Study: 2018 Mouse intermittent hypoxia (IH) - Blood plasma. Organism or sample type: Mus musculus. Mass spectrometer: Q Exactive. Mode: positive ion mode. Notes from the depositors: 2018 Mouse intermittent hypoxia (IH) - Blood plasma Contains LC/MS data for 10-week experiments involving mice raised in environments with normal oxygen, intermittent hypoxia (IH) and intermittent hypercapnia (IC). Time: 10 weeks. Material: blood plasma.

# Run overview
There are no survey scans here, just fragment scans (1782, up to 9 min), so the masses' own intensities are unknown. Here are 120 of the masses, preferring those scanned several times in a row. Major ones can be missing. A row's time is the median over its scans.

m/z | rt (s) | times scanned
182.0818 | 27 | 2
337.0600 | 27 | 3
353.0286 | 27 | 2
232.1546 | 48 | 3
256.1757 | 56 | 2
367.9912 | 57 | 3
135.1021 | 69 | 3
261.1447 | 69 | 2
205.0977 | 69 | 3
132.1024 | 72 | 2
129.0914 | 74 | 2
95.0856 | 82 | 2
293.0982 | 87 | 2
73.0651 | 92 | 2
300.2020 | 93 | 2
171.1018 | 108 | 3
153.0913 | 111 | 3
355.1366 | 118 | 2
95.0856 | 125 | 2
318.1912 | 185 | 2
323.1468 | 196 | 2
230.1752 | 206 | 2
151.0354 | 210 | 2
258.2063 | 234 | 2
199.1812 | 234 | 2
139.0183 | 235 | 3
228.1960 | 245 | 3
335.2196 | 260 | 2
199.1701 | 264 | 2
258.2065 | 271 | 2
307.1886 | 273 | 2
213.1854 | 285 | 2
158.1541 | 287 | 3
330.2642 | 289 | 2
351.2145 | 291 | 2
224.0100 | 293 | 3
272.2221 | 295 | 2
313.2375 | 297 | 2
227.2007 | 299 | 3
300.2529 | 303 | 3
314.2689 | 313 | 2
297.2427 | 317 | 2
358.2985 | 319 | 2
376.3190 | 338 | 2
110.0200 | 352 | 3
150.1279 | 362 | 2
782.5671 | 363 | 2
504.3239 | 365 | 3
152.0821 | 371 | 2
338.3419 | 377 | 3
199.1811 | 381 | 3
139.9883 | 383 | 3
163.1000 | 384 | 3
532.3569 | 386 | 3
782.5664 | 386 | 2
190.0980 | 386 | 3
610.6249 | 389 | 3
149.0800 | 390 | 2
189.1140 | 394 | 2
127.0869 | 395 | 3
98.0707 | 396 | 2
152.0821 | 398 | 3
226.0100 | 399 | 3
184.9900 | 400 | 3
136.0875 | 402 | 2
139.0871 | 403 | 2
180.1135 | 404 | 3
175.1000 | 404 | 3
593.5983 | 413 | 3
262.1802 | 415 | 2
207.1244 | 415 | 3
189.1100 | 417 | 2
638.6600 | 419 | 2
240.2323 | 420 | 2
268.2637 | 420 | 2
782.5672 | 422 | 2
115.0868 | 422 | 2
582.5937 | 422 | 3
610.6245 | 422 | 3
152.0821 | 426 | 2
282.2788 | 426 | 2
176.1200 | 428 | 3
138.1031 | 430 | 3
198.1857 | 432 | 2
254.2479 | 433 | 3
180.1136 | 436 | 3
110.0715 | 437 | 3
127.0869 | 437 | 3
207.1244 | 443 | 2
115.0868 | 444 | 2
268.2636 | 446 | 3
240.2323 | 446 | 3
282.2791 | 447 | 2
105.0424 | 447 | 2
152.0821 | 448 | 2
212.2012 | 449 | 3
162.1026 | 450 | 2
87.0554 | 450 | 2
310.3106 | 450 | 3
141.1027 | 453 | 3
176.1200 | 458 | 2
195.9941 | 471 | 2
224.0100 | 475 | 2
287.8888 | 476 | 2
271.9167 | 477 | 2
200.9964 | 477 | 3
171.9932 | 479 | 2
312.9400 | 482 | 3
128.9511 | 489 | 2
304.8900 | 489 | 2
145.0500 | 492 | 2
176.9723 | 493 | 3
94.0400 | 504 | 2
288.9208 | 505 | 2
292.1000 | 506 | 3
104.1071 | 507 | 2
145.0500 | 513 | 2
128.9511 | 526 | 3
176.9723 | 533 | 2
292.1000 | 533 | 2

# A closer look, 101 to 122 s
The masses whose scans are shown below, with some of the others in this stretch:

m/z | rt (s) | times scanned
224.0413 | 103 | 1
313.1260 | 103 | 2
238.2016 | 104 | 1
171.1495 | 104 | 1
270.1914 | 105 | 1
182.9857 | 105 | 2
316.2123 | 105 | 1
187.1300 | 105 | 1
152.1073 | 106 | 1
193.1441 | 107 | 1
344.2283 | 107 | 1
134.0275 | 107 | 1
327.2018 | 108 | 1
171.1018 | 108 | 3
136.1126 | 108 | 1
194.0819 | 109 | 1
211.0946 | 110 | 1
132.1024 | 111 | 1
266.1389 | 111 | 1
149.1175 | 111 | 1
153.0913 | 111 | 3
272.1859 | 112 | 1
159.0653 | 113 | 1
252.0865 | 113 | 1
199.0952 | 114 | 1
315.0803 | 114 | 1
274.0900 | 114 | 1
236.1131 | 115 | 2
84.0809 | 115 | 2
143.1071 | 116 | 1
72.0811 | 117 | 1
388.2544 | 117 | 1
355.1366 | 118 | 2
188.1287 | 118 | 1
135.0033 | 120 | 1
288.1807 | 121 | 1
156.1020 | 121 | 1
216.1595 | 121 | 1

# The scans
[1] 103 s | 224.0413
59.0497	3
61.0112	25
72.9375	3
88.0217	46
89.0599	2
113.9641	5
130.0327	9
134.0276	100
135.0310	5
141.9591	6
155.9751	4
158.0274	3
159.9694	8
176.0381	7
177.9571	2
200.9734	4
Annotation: Likely formula C7H13NO3S2 ([M+H]+, ion C7H14NO3S2+). Estimated probability 0.95.
Possible structures for C7H13NO3S2 [M+H]+ (probability): 2-acetamido-3-(methylsulfanylmethylsulfanyl)propanoic acid, CSCSCC(NC(C)=O)C(=O)O: 0.41 | 2-acetamido-4-(methyldisulfanyl)butanoic acid, CSSCCC(NC(C)=O)C(=O)O: 0.04 | not listed: 0.55

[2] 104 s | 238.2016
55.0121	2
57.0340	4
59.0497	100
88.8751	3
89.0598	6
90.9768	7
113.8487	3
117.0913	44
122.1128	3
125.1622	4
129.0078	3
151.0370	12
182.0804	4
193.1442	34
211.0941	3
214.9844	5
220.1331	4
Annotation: Losses from the precursor: C2H7N to 193.1442. Likely formula C11H24O4 ([M+NH4]+, ion C11H28NO4+). Estimated probability 0.78.

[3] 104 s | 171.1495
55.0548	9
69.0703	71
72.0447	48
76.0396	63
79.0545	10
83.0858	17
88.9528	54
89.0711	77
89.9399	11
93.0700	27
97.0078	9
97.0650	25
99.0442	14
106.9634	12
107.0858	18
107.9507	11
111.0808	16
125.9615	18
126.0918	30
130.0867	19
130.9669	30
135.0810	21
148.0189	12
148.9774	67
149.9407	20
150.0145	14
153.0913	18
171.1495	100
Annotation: Losses from the precursor: C2H7N to 126.0918. Likely formula C9H18N2O ([M+H]+, ion C9H19N2O+).

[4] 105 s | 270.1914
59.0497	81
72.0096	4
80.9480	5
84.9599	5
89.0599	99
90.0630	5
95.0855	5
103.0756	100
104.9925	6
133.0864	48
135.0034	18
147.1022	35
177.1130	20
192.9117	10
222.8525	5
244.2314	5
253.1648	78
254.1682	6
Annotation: Best structure, with high confidence: 2,5,8,11,14-Pentaoxahexadecan-16-ol, COCCOCCOCCOCCOCCO (C11H24O6, [M+NH4]+). Estimated probability 0.92.
Possible structures for C11H24O6 [M+NH4]+ (probability): 2,5,8,11,14-Pentaoxahexadecan-16-ol, COCCOCCOCCOCCOCCO: 0.92 | not listed: 0.08

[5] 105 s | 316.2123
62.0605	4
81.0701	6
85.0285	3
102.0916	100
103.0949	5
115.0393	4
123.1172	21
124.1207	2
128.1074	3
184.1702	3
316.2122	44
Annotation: Likely formula C16H29NO5 ([M+H]+, ion C16H30NO5+). Estimated probability 0.91.
Possible structures for C16H29NO5 [M+H]+ (probability): COC(=O)CCC(=O)OCCN1C(C)(C)CC(O)CC1(C)C: 0.11 | CC1(C)CC(OC(=O)CCCC(=O)O)CC(C)(C)N1CCO (in silico): 0.03 | COC(=O)CCC(=O)OC1CC(C)(C)N(CCO)C(C)(C)C1 (in silico): 0.03 | not listed: 0.83

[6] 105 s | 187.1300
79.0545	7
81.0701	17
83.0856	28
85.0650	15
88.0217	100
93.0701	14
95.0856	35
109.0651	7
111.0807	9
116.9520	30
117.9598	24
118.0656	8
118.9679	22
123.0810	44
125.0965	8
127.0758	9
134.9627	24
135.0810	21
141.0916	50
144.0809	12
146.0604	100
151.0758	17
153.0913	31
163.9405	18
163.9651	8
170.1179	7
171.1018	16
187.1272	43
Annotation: Low-mass fragments fit 127.0758 C7H11O2+, 111.0807 C7H11O+. Formula: undetermined. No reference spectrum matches.

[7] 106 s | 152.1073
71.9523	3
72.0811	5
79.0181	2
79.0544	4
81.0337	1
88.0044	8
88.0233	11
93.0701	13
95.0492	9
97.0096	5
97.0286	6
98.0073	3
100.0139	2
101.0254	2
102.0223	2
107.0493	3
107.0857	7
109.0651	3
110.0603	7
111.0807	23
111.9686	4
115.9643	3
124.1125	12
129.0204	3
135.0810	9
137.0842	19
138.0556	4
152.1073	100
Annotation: Ion formula C9H14NO+; adduct and structure open. Estimated probability 0.93.

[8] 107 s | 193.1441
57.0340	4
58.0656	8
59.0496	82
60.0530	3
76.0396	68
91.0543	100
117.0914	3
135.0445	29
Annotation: Likely formula C9H20O4 ([M+H]+, ion C9H21O4+). Estimated probability 0.75.
Possible structures for C9H20O4 [M+H]+ (probability): 2-[2-(2-hydroxypropoxy)propoxy]propan-1-ol, CC(O)COC(C)COC(C)CO: 0.11 | 2-[2-(3-hydroxypropoxy)propoxy]propan-1-ol, CC(CO)OCC(C)OCCCO: 0.04 | not listed: 0.85

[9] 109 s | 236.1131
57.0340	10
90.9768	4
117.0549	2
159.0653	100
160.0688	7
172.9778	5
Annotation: [M+NH4]+ of C9H14O6; best candidate, uncertain: triacetin, CC(=O)OCC(COC(C)=O)OC(C)=O. Estimated probability 0.56.
Possible structures for C9H14O6 [M+NH4]+ (probability): triacetin, CC(=O)OCC(COC(C)=O)OC(C)=O: 0.56 | not listed: 0.44

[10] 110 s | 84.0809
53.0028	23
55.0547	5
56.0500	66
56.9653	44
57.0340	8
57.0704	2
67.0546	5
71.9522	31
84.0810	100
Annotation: Losses from the precursor: C2H4 to 56.0500. Ion formula C5H10N+; adduct and structure open.

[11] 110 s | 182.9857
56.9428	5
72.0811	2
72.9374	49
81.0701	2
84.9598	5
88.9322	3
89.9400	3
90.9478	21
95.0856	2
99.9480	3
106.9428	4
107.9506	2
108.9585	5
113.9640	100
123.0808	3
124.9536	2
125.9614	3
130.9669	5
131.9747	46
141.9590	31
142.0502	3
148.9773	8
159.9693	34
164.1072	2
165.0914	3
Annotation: Reads as inorganic or metal-containing ion. Estimated probability 0.80.

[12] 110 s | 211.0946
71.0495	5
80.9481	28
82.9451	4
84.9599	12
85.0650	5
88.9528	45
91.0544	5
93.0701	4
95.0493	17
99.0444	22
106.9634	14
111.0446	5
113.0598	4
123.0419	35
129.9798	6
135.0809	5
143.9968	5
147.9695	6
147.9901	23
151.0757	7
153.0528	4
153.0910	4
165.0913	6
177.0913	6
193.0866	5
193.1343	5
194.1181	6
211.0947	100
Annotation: Tentative composition C9H16NaO4+. Another ion of the same compound would help confirm this.

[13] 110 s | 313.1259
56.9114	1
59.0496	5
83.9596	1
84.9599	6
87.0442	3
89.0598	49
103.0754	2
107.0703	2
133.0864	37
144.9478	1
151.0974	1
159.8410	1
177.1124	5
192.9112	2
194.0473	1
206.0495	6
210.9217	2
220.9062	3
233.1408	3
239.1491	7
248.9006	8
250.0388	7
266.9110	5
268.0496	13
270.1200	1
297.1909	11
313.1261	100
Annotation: Tentative composition C13H22NaO7+. Estimated probability 0.51.

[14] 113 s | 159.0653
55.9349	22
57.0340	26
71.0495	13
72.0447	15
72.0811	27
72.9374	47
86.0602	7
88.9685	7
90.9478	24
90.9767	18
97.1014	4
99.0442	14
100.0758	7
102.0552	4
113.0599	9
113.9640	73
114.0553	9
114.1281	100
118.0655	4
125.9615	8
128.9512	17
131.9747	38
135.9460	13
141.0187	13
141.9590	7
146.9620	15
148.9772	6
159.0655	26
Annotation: Losses from the precursor: C2H4O2 to 99.0442. Ion formula C7H11O4+; adduct and structure open. Possibly formed in the source. Much of the strong signal is not assigned to this ion.

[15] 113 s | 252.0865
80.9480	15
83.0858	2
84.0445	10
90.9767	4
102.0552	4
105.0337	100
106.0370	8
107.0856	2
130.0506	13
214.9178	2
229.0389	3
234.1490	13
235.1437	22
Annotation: Low-mass fragments fit 130.0506 C5H8NO3+, 84.0445 C4H6NO+. Ranked ion formulas (unconfirmed): C12H14NO5+, score 0.73. The first would be C12H13NO5 as [M+H]+. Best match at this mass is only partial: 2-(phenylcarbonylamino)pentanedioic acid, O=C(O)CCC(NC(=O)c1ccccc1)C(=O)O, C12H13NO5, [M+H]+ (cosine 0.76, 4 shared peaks).

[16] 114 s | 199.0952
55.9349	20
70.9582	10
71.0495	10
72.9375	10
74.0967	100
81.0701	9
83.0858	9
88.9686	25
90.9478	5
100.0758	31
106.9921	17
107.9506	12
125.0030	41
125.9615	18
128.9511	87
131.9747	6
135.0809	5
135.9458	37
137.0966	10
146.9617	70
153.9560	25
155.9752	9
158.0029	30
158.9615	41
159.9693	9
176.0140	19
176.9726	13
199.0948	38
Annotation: Tentative composition C8H16NaO4+. Another ion of the same compound would help confirm this. Much of the strong signal is not assigned to this ion.

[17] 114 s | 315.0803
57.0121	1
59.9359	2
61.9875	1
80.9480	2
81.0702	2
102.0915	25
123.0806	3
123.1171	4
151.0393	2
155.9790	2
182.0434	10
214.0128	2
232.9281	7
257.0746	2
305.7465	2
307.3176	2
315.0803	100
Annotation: [M+Na]+ of C10H16N2O8, probably EDTA, O=C(O)CN(CCN(CC(=O)O)CC(=O)O)CC(=O)O. Estimated probability 0.84.
Possible structures for C10H16N2O8 [M+Na]+ (probability): EDTA, O=C(O)CN(CCN(CC(=O)O)CC(=O)O)CC(=O)O: 0.84 | not listed: 0.16

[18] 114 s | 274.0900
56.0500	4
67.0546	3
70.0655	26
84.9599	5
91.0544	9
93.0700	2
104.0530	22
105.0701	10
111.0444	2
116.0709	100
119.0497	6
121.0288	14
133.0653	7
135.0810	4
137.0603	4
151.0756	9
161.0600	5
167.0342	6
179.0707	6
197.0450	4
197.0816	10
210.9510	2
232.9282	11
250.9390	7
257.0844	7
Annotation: Tentative composition C9H17NNaO7+. The call may need more than this one scan. Estimated probability 0.57.
Possible structures for C9H17NO7 [M+Na]+ (probability): CC1OC(OCC(N)C(=O)O)C(O)C(O)C1O: 0.15 | CC1OC(NC(CO)C(=O)O)C(O)C(O)C1O: 0.06 | not listed: 0.79

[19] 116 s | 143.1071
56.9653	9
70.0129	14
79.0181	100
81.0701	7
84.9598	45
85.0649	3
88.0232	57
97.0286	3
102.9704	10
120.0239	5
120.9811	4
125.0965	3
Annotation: Tentative composition C8H15O2+. The call may need more than this one scan. Much of the strong signal is not assigned to this ion.

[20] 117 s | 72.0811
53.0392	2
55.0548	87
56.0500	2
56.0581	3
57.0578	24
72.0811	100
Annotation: Losses from the precursor: NH3 to 55.0548. Ion formula C4H10N+; adduct and structure open. Estimated probability 1.00.

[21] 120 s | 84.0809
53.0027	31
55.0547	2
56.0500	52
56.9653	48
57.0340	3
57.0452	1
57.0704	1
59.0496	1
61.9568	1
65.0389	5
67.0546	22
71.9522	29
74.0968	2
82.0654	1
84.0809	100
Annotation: Losses from the precursor: NH3 to 67.0546, C2H4 to 56.0500. Ion formula C5H10N+; adduct and structure open.

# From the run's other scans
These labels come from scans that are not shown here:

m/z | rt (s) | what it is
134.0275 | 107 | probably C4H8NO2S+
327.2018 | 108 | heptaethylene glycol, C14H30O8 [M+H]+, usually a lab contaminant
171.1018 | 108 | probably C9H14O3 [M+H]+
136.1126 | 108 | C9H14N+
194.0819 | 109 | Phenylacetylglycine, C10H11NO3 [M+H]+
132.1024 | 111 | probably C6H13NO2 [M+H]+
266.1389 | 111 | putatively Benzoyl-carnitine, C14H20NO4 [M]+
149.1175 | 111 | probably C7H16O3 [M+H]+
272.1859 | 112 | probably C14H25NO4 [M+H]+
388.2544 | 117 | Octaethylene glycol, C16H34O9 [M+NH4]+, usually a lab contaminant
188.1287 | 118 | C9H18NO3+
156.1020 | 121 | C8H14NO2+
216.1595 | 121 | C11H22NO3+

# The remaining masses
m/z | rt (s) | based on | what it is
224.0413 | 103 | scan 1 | probably C7H13NO3S2 [M+H]+
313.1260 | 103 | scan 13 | tentatively C13H22NaO7+
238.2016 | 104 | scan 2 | probably C11H24O4 [M+NH4]+
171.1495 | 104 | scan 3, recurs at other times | probably C9H18N2O [M+H]+ (perhaps background, or a peak's tail)
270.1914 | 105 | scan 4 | 2,5,8,11,14-Pentaoxahexadecan-16-ol, C11H24O6 [M+NH4]+, usually a lab contaminant
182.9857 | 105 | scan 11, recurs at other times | probably an inorganic or metal-containing ion (perhaps background, or a peak's tail)
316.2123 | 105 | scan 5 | probably C16H29NO5 [M+H]+
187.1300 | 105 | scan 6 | no label
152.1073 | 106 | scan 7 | C9H14NO+
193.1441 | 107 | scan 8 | probably C9H20O4 [M+H]+
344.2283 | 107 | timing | probably [M+NH4]+ of the molecule that gives 327.2018 (heptaethylene glycol), usually a lab contaminant
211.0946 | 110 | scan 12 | tentatively C9H16NaO4+
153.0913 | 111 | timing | probably [M+H-H2O]+ of the molecule that gives 171.1018 (C9H14O3)
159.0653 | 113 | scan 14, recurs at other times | probably C7H11O4+ (the spectrum may be mixed) (perhaps background, or a peak's tail)
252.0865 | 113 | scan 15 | no label
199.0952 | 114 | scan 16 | tentatively C8H16NaO4+ (the spectrum may be mixed)
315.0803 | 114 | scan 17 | likely EDTA, C10H16N2O8 [M+Na]+, usually a lab contaminant
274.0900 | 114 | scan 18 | tentatively C9H17NNaO7+
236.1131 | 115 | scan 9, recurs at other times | tentatively triacetin, C9H14O6 [M+NH4]+ (perhaps background, or a peak's tail)
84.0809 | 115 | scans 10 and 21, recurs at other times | probably C5H10N+ (perhaps background, or a peak's tail)
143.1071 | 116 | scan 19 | tentatively C8H15O2+ (the spectrum may be mixed)
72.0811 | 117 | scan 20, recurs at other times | C4H10N+ (perhaps background, or a peak's tail)
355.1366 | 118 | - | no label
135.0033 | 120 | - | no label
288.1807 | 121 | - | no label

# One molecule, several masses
- At 108 s, 2 masses probably come from one molecule, heptaethylene glycol (C14H30O8), usually a lab contaminant: 327.2018 [M+H]+ and 344.2283 [M+NH4]+.
- At 108 s, 2 masses probably come from one molecule, C9H14O3: 171.1018 [M+H]+ and 153.0913 [M+H-H2O]+.